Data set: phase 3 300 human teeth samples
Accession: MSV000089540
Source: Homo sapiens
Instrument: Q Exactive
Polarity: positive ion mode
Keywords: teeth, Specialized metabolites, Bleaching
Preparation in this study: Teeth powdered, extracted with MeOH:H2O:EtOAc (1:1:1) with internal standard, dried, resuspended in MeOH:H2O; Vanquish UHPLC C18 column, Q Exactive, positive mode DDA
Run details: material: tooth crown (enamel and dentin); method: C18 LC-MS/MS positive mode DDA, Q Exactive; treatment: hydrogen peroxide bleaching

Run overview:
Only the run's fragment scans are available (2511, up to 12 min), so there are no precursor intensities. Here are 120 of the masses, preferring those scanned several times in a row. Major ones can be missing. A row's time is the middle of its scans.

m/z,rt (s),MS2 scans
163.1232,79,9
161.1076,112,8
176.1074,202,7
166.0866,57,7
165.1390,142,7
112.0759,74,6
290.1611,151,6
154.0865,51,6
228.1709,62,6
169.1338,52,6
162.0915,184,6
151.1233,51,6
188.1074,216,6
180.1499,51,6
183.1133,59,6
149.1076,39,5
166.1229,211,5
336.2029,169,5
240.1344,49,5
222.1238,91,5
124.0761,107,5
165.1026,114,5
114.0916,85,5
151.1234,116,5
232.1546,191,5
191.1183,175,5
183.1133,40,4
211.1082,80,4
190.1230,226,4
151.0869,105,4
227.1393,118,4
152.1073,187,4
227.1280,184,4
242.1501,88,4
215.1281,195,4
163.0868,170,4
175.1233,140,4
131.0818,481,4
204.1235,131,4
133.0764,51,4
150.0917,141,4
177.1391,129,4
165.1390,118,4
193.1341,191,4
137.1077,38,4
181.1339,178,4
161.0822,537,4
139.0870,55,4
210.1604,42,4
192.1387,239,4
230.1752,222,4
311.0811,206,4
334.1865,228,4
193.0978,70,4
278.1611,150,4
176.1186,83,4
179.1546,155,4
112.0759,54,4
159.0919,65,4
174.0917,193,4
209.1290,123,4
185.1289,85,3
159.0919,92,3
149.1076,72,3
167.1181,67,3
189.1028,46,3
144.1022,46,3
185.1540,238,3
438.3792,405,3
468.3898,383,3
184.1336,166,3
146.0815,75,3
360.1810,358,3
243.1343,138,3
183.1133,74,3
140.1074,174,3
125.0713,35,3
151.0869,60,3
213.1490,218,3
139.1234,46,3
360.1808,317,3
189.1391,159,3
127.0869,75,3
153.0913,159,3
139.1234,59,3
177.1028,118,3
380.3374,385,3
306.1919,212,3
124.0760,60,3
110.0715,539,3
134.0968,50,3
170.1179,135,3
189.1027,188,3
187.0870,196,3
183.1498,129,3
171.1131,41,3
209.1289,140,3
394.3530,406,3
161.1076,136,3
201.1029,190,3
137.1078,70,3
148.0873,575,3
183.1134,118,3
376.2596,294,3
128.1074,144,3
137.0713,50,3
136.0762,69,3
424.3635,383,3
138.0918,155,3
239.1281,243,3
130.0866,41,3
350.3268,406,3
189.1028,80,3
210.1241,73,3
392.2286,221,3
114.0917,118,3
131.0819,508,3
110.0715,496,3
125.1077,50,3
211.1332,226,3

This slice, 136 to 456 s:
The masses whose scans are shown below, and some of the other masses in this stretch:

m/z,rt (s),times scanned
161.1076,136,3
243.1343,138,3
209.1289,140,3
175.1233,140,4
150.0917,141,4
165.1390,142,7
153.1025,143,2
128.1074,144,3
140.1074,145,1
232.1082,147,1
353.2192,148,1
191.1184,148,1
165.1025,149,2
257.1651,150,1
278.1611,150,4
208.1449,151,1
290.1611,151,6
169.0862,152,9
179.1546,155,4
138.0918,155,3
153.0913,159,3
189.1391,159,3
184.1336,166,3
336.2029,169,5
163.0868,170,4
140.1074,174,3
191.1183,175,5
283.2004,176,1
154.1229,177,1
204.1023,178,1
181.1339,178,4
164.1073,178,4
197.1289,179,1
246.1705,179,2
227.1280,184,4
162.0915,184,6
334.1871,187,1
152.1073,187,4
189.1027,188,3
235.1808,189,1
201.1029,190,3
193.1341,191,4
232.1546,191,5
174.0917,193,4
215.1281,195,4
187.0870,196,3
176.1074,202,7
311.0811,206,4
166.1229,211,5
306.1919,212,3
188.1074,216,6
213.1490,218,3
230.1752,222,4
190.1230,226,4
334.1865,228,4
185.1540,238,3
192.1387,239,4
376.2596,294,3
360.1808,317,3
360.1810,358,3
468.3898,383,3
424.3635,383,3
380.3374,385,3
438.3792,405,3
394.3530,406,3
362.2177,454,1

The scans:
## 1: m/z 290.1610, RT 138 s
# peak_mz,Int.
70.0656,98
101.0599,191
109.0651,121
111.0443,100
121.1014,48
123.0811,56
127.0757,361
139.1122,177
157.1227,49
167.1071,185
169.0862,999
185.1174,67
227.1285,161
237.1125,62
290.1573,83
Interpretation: Likely formula C13H20O6 ([M+NH4]+, ion C13H24NO6+).
Peak assignments:
  m/z 101.0599 C5H9O2+
  m/z 109.0651 C7H9O+
  m/z 111.0443 C6H7O2+
  m/z 121.1014 C9H13+
  m/z 123.0811 C8H11O+
  m/z 127.0757 C7H11O2+
  m/z 139.1122 C9H15O+
  m/z 157.1227 C9H17O2+
  m/z 167.1071 C10H15O2+
  m/z 169.0862 C9H13O3+
  m/z 185.1174 C10H17O3+
  m/z 227.1285 C12H19O4+
  m/z 237.1125 C13H17O4+
  m/z 290.1573 C13H24NO6+ (precursor)
Possible structures for C13H20O6 [M+NH4]+ (probability):
  6,8-dioxotridecanedioic acid, O=C(O)CCCCC(=O)CC(=O)CCCCC(=O)O 0.05
  CCC1CC(=O)OC(C)CC(=O)OC(C)CC(=O)O1 0.03
  CC(C)(CC(=O)CC(=O)CC(C)(C)C(=O)O)C(=O)O (in silico) 0.03
  something else 0.89

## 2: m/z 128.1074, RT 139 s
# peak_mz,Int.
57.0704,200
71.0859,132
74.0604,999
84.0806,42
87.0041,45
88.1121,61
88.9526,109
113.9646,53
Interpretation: Ion formula C7H14NO+; adduct and structure open.
Peak assignments:
  m/z 57.0704 C4H9+
  m/z 71.0859 C5H11+
  m/z 74.0604 C3H8NO+
  m/z 84.0806 C5H10N+

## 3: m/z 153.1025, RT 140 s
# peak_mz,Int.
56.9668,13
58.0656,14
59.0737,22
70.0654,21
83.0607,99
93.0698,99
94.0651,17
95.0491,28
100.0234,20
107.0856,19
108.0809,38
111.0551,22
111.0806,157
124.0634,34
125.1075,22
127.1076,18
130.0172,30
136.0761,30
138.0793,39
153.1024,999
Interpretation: Ion formula C8H13N2O+; adduct and structure open.
Peak assignments:
  m/z 58.0656 C3H8N+
  m/z 70.0654 C4H8N+
  m/z 83.0607 C4H7N2+
  m/z 93.0698 C7H9+
  m/z 94.0651 C6H8N+
  m/z 95.0491 C6H7O+
  m/z 108.0809 C7H10N+
  m/z 111.0551 C5H7N2O+
  m/z 111.0806 C7H11O+
  m/z 124.0634 C6H8N2O+•
  m/z 125.1075 C7H13N2+
  m/z 136.0761 C8H10NO+
  m/z 138.0793 C7H10N2O+•
  m/z 153.1024 C8H13N2O+ (precursor)

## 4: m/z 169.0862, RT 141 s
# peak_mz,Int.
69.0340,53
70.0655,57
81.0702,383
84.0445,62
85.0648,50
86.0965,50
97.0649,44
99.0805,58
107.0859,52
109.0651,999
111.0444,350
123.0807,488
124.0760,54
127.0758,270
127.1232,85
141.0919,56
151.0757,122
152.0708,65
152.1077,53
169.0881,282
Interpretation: Ion formula C9H13O3+; adduct and structure open.
Peak assignments:
  m/z 69.0340 C4H5O+
  m/z 81.0702 C6H9+
  m/z 85.0648 C5H9O+
  m/z 97.0649 C6H9O+
  m/z 99.0805 C6H11O+
  m/z 107.0859 C8H11+
  m/z 109.0651 C7H9O+
  m/z 111.0444 C6H7O2+
  m/z 123.0807 C8H11O+
  m/z 127.0758 C7H11O2+
  m/z 141.0919 C8H13O2+
  m/z 151.0757 C9H11O2+
  m/z 169.0881 C9H13O3+ (precursor)

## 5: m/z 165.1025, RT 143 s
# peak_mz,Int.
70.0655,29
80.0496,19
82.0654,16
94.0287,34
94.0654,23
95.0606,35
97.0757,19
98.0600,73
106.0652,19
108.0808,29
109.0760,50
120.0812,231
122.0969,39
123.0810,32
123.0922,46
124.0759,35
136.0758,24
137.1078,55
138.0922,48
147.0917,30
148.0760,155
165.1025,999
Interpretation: Ion formula C9H13N2O+; adduct and structure open.
Peak assignments:
  m/z 70.0655 C4H8N+
  m/z 80.0496 C5H6N+
  m/z 82.0654 C5H8N+
  m/z 94.0287 C5H4NO+
  m/z 94.0654 C6H8N+
  m/z 95.0606 C5H7N2+
  m/z 97.0757 C5H9N2+
  m/z 98.0600 C5H8NO+
  m/z 106.0652 C7H8N+
  m/z 108.0808 C7H10N+
  m/z 109.0760 C6H9N2+
  m/z 120.0812 C8H10N+
  m/z 122.0969 C8H12N+
  m/z 123.0810 C8H11O+
  m/z 123.0922 C7H11N2+
  m/z 124.0759 C7H10NO+
  m/z 136.0758 C8H10NO+
  m/z 137.1078 C8H13N2+
  m/z 138.0922 C8H12NO+
  m/z 147.0917 C9H11N2+
  m/z 148.0760 C9H10NO+
  m/z 165.1025 C9H13N2O+ (precursor)

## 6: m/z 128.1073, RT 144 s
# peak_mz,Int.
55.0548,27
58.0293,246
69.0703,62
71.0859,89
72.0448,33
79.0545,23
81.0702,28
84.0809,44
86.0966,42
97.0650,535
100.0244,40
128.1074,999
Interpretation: Ion formula C7H14NO+; adduct and structure open.
Peak assignments:
  m/z 55.0548 C4H7+
  m/z 58.0293 C2H4NO+
  m/z 69.0703 C5H9+
  m/z 71.0859 C5H11+
  m/z 72.0448 C3H6NO+
  m/z 79.0545 C6H7+
  m/z 81.0702 C6H9+
  m/z 84.0809 C5H10N+
  m/z 86.0966 C5H12N+
  m/z 97.0650 C6H9O+
  m/z 128.1074 C7H14NO+ (precursor)

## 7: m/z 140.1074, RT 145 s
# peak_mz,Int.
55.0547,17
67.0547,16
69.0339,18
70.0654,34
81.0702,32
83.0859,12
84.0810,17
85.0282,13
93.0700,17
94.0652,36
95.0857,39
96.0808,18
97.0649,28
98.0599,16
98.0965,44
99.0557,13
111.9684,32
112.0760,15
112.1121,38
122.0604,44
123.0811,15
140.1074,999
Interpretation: Ion formula C8H14NO+; adduct and structure open.
Peak assignments:
  m/z 55.0547 C4H7+
  m/z 67.0547 C5H7+
  m/z 69.0339 C4H5O+
  m/z 70.0654 C4H8N+
  m/z 81.0702 C6H9+
  m/z 83.0859 C6H11+
  m/z 84.0810 C5H10N+
  m/z 93.0700 C7H9+
  m/z 94.0652 C6H8N+
  m/z 95.0857 C7H11+
  m/z 96.0808 C6H10N+
  m/z 97.0649 C6H9O+
  m/z 98.0599 C5H8NO+
  m/z 98.0965 C6H12N+
  m/z 112.0760 C6H10NO+
  m/z 112.1121 C7H14N+
  m/z 123.0811 C8H11O+
  m/z 140.1074 C8H14NO+ (precursor)

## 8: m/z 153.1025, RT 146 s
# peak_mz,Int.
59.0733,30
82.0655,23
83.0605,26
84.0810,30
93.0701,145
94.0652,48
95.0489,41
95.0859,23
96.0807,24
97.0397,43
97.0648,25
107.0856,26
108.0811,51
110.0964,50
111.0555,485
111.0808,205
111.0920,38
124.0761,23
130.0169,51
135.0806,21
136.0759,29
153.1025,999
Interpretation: Ion formula C8H13N2O+; adduct and structure open.
Peak assignments:
  m/z 82.0655 C5H8N+
  m/z 83.0605 C4H7N2+
  m/z 84.0810 C5H10N+
  m/z 93.0701 C7H9+
  m/z 94.0652 C6H8N+
  m/z 95.0489 C6H7O+
  m/z 95.0859 C7H11+
  m/z 96.0807 C6H10N+
  m/z 97.0397 C4H5N2O+
  m/z 97.0648 C6H9O+
  m/z 108.0811 C7H10N+
  m/z 110.0964 C7H12N+
  m/z 111.0555 C5H7N2O+
  m/z 111.0808 C7H11O+
  m/z 111.0920 C6H11N2+
  m/z 124.0761 C7H10NO+
  m/z 136.0759 C8H10NO+
  m/z 153.1025 C8H13N2O+ (precursor)

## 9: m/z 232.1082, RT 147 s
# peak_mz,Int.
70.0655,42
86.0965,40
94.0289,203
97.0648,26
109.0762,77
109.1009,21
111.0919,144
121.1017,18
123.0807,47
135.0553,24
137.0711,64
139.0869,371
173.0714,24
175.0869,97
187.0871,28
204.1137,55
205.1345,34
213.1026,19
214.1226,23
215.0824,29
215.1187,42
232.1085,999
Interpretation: Likely formula C12H13N3O2 ([M+H]+, ion C12H14N3O2+).
Peak assignments:
  m/z 70.0655 C4H8N+
  m/z 94.0289 C5H4NO+
  m/z 97.0648 C6H9O+
  m/z 109.0762 C6H9N2+
  m/z 111.0919 C6H11N2+
  m/z 121.1017 C9H13+
  m/z 123.0807 C8H11O+
  m/z 135.0553 C7H7N2O+
  m/z 137.0711 C7H9N2O+
  m/z 139.0869 C7H11N2O+
  m/z 173.0714 C10H9N2O+
  m/z 175.0869 C10H11N2O+
  m/z 187.0871 C11H11N2O+
  m/z 204.1137 C11H14N3O+
  m/z 215.0824 C12H11N2O2+
  m/z 232.1085 C12H14N3O2+ (precursor)

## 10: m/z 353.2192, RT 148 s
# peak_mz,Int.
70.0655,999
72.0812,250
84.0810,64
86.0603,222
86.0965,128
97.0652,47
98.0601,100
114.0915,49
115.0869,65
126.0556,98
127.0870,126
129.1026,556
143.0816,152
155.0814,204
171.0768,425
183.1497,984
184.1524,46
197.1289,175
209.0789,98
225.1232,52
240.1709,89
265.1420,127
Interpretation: Likely formula C17H28N4O4 ([M+H]+, ion C17H29N4O4+). Class: Carboxylic acids and derivatives.
Peak assignments:
  m/z 70.0655 C4H8N+
  m/z 72.0812 C4H10N+
  m/z 84.0810 C5H10N+
  m/z 86.0603 C4H8NO+
  m/z 86.0965 C5H12N+
  m/z 97.0652 C6H9O+
  m/z 98.0601 C5H8NO+
  m/z 114.0915 C6H12NO+
  m/z 115.0869 C5H11N2O+
  m/z 126.0556 C6H8NO2+
  m/z 127.0870 C6H11N2O+
  m/z 129.1026 C6H13N2O+
  m/z 143.0816 C6H11N2O2+
  m/z 155.0814 C7H11N2O2+
  m/z 171.0768 C7H11N2O3+
  m/z 183.1497 C10H19N2O+
  m/z 197.1289 C10H17N2O2+
  m/z 225.1232 C11H17N2O3+
  m/z 240.1709 C12H22N3O2+
  m/z 265.1420 C13H19N3O3+•

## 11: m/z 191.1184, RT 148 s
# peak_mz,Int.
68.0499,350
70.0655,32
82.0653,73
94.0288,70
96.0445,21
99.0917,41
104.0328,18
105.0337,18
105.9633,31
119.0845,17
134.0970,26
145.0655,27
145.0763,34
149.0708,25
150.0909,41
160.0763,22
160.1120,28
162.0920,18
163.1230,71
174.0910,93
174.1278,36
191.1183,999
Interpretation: Ion formula C11H15N2O+; adduct and structure open.
Peak assignments:
  m/z 68.0499 C4H6N+
  m/z 70.0655 C4H8N+
  m/z 82.0653 C5H8N+
  m/z 94.0288 C5H4NO+
  m/z 96.0445 C5H6NO+
  m/z 99.0917 C5H11N2+
  m/z 105.0337 C7H5O+
  m/z 134.0970 C9H12N+
  m/z 145.0655 C10H9O+
  m/z 145.0763 C9H9N2+
  m/z 149.0708 C8H9N2O+
  m/z 150.0909 C9H12NO+
  m/z 160.0763 C10H10NO+
  m/z 162.0920 C10H12NO+
  m/z 163.1230 C10H15N2+
  m/z 174.0910 C11H12NO+
  m/z 191.1183 C11H15N2O+ (precursor)

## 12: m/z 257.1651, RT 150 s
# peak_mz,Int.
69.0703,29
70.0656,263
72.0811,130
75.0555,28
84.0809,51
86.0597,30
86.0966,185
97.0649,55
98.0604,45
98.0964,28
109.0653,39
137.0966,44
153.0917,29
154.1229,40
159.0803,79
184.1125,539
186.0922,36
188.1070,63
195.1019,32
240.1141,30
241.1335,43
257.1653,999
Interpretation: Likely formula C16H20N2O ([M+H]+, ion C16H21N2O+).
Peak assignments:
  m/z 69.0703 C5H9+
  m/z 70.0656 C4H8N+
  m/z 72.0811 C4H10N+
  m/z 75.0555 C2H7N2O+
  m/z 84.0809 C5H10N+
  m/z 86.0597 C4H8NO+
  m/z 86.0966 C5H12N+
  m/z 97.0649 C6H9O+
  m/z 98.0604 C5H8NO+
  m/z 98.0964 C6H12N+
  m/z 109.0653 C7H9O+
  m/z 137.0966 C9H13O+
  m/z 154.1229 C9H16NO+
  m/z 159.0803 C11H11O+
  m/z 184.1125 C13H14N+
  m/z 186.0922 C12H12NO+
  m/z 188.1070 C12H14NO+
  m/z 241.1335 C15H17N2O+
  m/z 257.1653 C16H21N2O+ (precursor)
Possible structures for C16H20N2O [M+H]+ (probability):
  N-(9-methyl-1,2,3,4-tetrahydrocarbazol-4-yl)propanamide, CCC(=O)NC1CCCc2c1c1ccccc1n2C 0.04
  N-(6-methyl-2,3,4,9-tetrahydro-1H-carbazol-1-yl)propanamide, CCC(=O)NC1CCCc2c1[nH]c1ccc(C)cc21 0.04
  N-(6,7,8,9-tetrahydro-5H-carbazol-3-ylmethyl)propanamide, CCC(=O)NCc1ccc2[nH]c3c(c2c1)CCCC3 0.03
  something else 0.89

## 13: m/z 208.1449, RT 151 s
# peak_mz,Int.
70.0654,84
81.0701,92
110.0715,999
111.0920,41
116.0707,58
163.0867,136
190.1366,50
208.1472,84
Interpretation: Likely formula C11H17N3O ([M+H]+, ion C11H18N3O+).
Peak assignments:
  m/z 70.0654 C4H8N+
  m/z 81.0701 C6H9+
  m/z 110.0715 C5H8N3+
  m/z 111.0920 C6H11N2+
  m/z 163.0867 C9H11N2O+
  m/z 208.1472 C11H18N3O+ (precursor)

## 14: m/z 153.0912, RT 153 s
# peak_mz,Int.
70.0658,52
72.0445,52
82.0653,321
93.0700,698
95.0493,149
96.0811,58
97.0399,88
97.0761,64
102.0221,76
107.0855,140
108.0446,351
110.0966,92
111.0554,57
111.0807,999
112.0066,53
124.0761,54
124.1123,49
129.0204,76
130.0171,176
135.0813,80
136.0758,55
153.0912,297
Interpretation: Ion formula C9H13O2+; adduct and structure open.
Peak assignments:
  m/z 93.0700 C7H9+
  m/z 95.0493 C6H7O+
  m/z 107.0855 C8H11+
  m/z 111.0807 C7H11O+
  m/z 135.0813 C9H11O+
  m/z 153.0912 C9H13O2+ (precursor)

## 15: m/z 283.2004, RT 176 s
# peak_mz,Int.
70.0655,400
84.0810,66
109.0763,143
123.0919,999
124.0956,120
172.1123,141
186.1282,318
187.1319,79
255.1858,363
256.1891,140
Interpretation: Best ion formula, uncertain: C18H24N3+. What was isolated is the M+1 isotope of that ion.

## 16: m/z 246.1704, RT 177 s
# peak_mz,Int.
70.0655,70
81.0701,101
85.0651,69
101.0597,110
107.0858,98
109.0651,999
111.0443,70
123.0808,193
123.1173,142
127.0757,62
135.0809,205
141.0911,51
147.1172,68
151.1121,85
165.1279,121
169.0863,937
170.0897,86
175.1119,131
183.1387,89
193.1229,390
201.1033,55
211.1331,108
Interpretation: Likely formula C12H20O4 ([M+NH4]+, ion C12H24NO4+).
Peak assignments:
  m/z 81.0701 C6H9+
  m/z 85.0651 C5H9O+
  m/z 101.0597 C5H9O2+
  m/z 107.0858 C8H11+
  m/z 109.0651 C7H9O+
  m/z 111.0443 C6H7O2+
  m/z 123.0808 C8H11O+
  m/z 123.1173 C9H15+
  m/z 127.0757 C7H11O2+
  m/z 135.0809 C9H11O+
  m/z 141.0911 C8H13O2+
  m/z 147.1172 C11H15+
  m/z 151.1121 C10H15O+
  m/z 165.1279 C11H17O+
  m/z 169.0863 C9H13O3+
  m/z 175.1119 C12H15O+
  m/z 183.1387 C11H19O2+
  m/z 193.1229 C12H17O2+
  m/z 211.1331 C12H19O3+

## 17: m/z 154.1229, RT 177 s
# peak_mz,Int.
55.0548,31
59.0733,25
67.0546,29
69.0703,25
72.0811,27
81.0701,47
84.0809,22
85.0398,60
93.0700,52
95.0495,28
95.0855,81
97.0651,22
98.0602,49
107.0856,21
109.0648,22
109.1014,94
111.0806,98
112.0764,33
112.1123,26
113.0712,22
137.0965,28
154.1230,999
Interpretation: Ion formula C9H16NO+; adduct and structure open.
Peak assignments:
  m/z 55.0548 C4H7+
  m/z 67.0546 C5H7+
  m/z 69.0703 C5H9+
  m/z 72.0811 C4H10N+
  m/z 81.0701 C6H9+
  m/z 84.0809 C5H10N+
  m/z 93.0700 C7H9+
  m/z 95.0495 C6H7O+
  m/z 95.0855 C7H11+
  m/z 97.0651 C6H9O+
  m/z 98.0602 C5H8NO+
  m/z 107.0856 C8H11+
  m/z 109.0648 C7H9O+
  m/z 109.1014 C8H13+
  m/z 111.0806 C7H11O+
  m/z 112.0764 C6H10NO+
  m/z 112.1123 C7H14N+
  m/z 137.0965 C9H13O+
  m/z 154.1230 C9H16NO+ (precursor)

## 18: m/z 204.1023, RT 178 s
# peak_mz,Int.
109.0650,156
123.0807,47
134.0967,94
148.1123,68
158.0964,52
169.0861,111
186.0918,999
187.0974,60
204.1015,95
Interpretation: Likely formula C12H13NO2 ([M+H]+, ion C12H14NO2+).
Peak assignments:
  m/z 109.0650 C7H9O+
  m/z 123.0807 C8H11O+
  m/z 134.0967 C9H12N+
  m/z 148.1123 C10H14N+
  m/z 158.0964 C11H12N+
  m/z 186.0918 C12H12NO+
  m/z 204.1015 C12H14NO2+ (precursor)
Possible structures for C12H13NO2 [M+H]+ (probability):
  3-[(phenylamino)methylidene]pentane-2,4-dione, CC(=O)C(=CNc1ccccc1)C(C)=O 0.25
  something else 0.75

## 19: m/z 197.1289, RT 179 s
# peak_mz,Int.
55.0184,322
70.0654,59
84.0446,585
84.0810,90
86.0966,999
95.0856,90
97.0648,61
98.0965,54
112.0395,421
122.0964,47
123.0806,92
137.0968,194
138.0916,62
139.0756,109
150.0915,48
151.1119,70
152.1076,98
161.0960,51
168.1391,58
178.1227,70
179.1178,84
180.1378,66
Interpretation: Ion formula C10H17N2O2+; adduct and structure open.
Peak assignments:
  m/z 55.0184 C3H3O+
  m/z 70.0654 C4H8N+
  m/z 84.0446 C4H6NO+
  m/z 84.0810 C5H10N+
  m/z 86.0966 C5H12N+
  m/z 95.0856 C7H11+
  m/z 97.0648 C6H9O+
  m/z 98.0965 C6H12N+
  m/z 112.0395 C5H6NO2+
  m/z 122.0964 C8H12N+
  m/z 123.0806 C8H11O+
  m/z 137.0968 C9H13O+
  m/z 138.0916 C8H12NO+
  m/z 139.0756 C8H11O2+
  m/z 150.0915 C9H12NO+
  m/z 152.1076 C9H14NO+
  m/z 179.1178 C10H15N2O+

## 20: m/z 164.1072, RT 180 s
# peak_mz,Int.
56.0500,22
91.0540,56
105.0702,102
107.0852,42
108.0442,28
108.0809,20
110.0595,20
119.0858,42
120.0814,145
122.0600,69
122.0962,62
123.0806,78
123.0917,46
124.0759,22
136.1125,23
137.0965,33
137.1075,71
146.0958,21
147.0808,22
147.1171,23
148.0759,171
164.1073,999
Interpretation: Ion formula C10H14NO+; adduct and structure open.
Peak assignments:
  m/z 56.0500 C3H6N+
  m/z 91.0540 C7H7+
  m/z 105.0702 C8H9+
  m/z 107.0852 C8H11+
  m/z 108.0442 C6H6NO+
  m/z 108.0809 C7H10N+
  m/z 110.0595 C6H8NO+
  m/z 119.0858 C9H11+
  m/z 120.0814 C8H10N+
  m/z 122.0600 C7H8NO+
  m/z 122.0962 C8H12N+
  m/z 123.0806 C8H11O+
  m/z 124.0759 C7H10NO+
  m/z 136.1125 C9H14N+
  m/z 137.0965 C9H13O+
  m/z 147.0808 C10H11O+
  m/z 148.0759 C9H10NO+
  m/z 164.1073 C10H14NO+ (precursor)

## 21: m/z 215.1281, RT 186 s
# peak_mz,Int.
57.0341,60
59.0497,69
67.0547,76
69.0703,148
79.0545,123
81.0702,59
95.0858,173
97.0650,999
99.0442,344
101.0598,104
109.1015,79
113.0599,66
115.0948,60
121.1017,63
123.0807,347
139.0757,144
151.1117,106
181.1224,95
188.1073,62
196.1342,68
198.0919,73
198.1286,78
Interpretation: Likely formula C11H18O4 ([M+H]+, ion C11H19O4+).
Peak assignments:
  m/z 57.0341 C3H5O+
  m/z 59.0497 C3H7O+
  m/z 67.0547 C5H7+
  m/z 69.0703 C5H9+
  m/z 79.0545 C6H7+
  m/z 81.0702 C6H9+
  m/z 95.0858 C7H11+
  m/z 97.0650 C6H9O+
  m/z 99.0442 C5H7O2+
  m/z 101.0598 C5H9O2+
  m/z 109.1015 C8H13+
  m/z 113.0599 C6H9O2+
  m/z 121.1017 C9H13+
  m/z 123.0807 C8H11O+
  m/z 139.0757 C8H11O2+
  m/z 151.1117 C10H15O+

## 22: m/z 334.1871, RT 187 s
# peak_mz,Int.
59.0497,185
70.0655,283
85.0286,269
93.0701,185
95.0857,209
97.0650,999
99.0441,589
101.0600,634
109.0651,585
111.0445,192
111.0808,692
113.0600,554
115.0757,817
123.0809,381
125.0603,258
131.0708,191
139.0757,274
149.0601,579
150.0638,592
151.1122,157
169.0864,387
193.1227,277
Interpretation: Ion formula C15H28NO7+; adduct and structure open.
Peak assignments:
  m/z 59.0497 C3H7O+
  m/z 85.0286 C4H5O2+
  m/z 93.0701 C7H9+
  m/z 95.0857 C7H11+
  m/z 97.0650 C6H9O+
  m/z 99.0441 C5H7O2+
  m/z 101.0600 C5H9O2+
  m/z 109.0651 C7H9O+
  m/z 111.0445 C6H7O2+
  m/z 111.0808 C7H11O+
  m/z 113.0600 C6H9O2+
  m/z 115.0757 C6H11O2+
  m/z 123.0809 C8H11O+
  m/z 125.0603 C7H9O2+
  m/z 131.0708 C6H11O3+
  m/z 139.0757 C8H11O2+
  m/z 149.0601 C9H9O2+
  m/z 151.1122 C10H15O+
  m/z 169.0864 C9H13O3+
  m/z 193.1227 C12H17O2+

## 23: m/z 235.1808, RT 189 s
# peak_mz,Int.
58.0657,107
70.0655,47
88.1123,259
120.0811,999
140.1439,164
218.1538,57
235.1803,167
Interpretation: Likely formula C14H22N2O ([M+H]+, ion C14H23N2O+). Class: Carboxylic acids and derivatives.
Peak assignments:
  m/z 58.0657 C3H8N+
  m/z 70.0655 C4H8N+
  m/z 88.1123 C5H14N+
  m/z 120.0811 C8H10N+
  m/z 140.1439 C9H18N+
  m/z 218.1538 C14H20NO+
  m/z 235.1803 C14H23N2O+ (precursor)

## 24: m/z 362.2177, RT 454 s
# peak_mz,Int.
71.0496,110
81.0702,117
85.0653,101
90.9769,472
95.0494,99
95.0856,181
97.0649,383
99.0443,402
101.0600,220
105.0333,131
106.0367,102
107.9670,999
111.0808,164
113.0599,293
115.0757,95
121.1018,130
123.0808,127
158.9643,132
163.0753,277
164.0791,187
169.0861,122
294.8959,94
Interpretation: Best ion formula, uncertain: C17H32NO7+. A better scan would help confirm this.
Peak assignments:
  m/z 71.0496 C4H7O+
  m/z 81.0702 C6H9+
  m/z 85.0653 C5H9O+
  m/z 95.0494 C6H7O+
  m/z 95.0856 C7H11+
  m/z 97.0649 C6H9O+
  m/z 99.0443 C5H7O2+
  m/z 101.0600 C5H9O2+
  m/z 105.0333 C7H5O+
  m/z 111.0808 C7H11O+
  m/z 113.0599 C6H9O2+
  m/z 115.0757 C6H11O2+
  m/z 121.1018 C9H13+
  m/z 123.0808 C8H11O+
  m/z 163.0753 C10H11O2+
  m/z 169.0861 C9H13O3+

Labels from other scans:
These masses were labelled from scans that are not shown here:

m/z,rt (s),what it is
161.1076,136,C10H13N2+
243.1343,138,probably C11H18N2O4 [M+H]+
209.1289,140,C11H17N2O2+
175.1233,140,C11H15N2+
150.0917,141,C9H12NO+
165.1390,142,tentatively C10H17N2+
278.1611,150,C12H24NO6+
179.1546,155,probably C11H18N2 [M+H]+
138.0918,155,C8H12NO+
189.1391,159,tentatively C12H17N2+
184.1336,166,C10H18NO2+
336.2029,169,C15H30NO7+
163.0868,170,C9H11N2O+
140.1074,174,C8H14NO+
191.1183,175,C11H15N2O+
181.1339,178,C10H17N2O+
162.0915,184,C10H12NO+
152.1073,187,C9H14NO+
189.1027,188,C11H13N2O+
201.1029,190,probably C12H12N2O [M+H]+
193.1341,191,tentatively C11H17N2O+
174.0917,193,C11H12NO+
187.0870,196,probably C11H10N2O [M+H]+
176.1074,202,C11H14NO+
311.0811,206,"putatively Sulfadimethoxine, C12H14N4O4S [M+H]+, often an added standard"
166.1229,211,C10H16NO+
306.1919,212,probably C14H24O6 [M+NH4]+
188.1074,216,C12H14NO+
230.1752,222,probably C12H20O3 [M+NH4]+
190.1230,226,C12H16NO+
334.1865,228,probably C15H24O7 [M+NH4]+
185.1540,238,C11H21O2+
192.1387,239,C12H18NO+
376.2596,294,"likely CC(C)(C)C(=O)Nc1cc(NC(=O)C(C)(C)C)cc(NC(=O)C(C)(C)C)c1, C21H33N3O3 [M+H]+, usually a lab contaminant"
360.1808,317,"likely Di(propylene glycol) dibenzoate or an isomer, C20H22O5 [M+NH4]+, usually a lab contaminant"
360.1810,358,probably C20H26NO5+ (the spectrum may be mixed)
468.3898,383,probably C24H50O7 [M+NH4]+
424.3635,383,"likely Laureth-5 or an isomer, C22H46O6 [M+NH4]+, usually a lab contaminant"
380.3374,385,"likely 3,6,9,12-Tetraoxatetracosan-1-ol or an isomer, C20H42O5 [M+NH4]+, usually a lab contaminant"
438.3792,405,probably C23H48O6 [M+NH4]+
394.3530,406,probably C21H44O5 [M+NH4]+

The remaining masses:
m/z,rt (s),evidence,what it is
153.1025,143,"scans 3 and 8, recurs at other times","C8H13N2O+ (perhaps background, or a peak's tail)"
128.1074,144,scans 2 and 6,C7H14NO+
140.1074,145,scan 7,C8H14NO+
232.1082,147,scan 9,probably C12H13N3O2 [M+H]+
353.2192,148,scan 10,probably C17H28N4O4 [M+H]+
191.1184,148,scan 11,C11H15N2O+
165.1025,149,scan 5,C9H13N2O+
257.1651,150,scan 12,probably C16H20N2O [M+H]+
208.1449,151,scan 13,probably C11H17N3O [M+H]+
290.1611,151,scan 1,probably C13H20O6 [M+NH4]+
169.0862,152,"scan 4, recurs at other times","C9H13O3+ (perhaps background, or a peak's tail)"
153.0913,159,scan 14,C9H13O2+
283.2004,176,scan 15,perhaps an isotope peak of C18H24N3+
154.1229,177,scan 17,C9H16NO+
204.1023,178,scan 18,probably C12H13NO2 [M+H]+
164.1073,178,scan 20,C10H14NO+
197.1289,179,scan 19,C10H17N2O2+
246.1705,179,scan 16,probably C12H20O4 [M+NH4]+
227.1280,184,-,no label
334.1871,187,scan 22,C15H28NO7+
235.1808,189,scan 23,probably C14H22N2O [M+H]+
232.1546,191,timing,probably [M+NH4]+ of the molecule that gives 215.1281 (C11H18O4)
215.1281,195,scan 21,probably C11H18O4 [M+H]+
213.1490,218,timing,probably [M+H]+ of the molecule that gives 230.1752 (C12H20O3)
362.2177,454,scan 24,tentatively C17H32NO7+

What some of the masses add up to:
- At 195 s, 2 masses probably come from one molecule, C11H18O4: 215.1281 [M+H]+ and 232.1546 [M+NH4]+.
- At 222 s, 2 masses probably come from one molecule, C12H20O3: 230.1752 [M+NH4]+ and 213.1490 [M+H]+.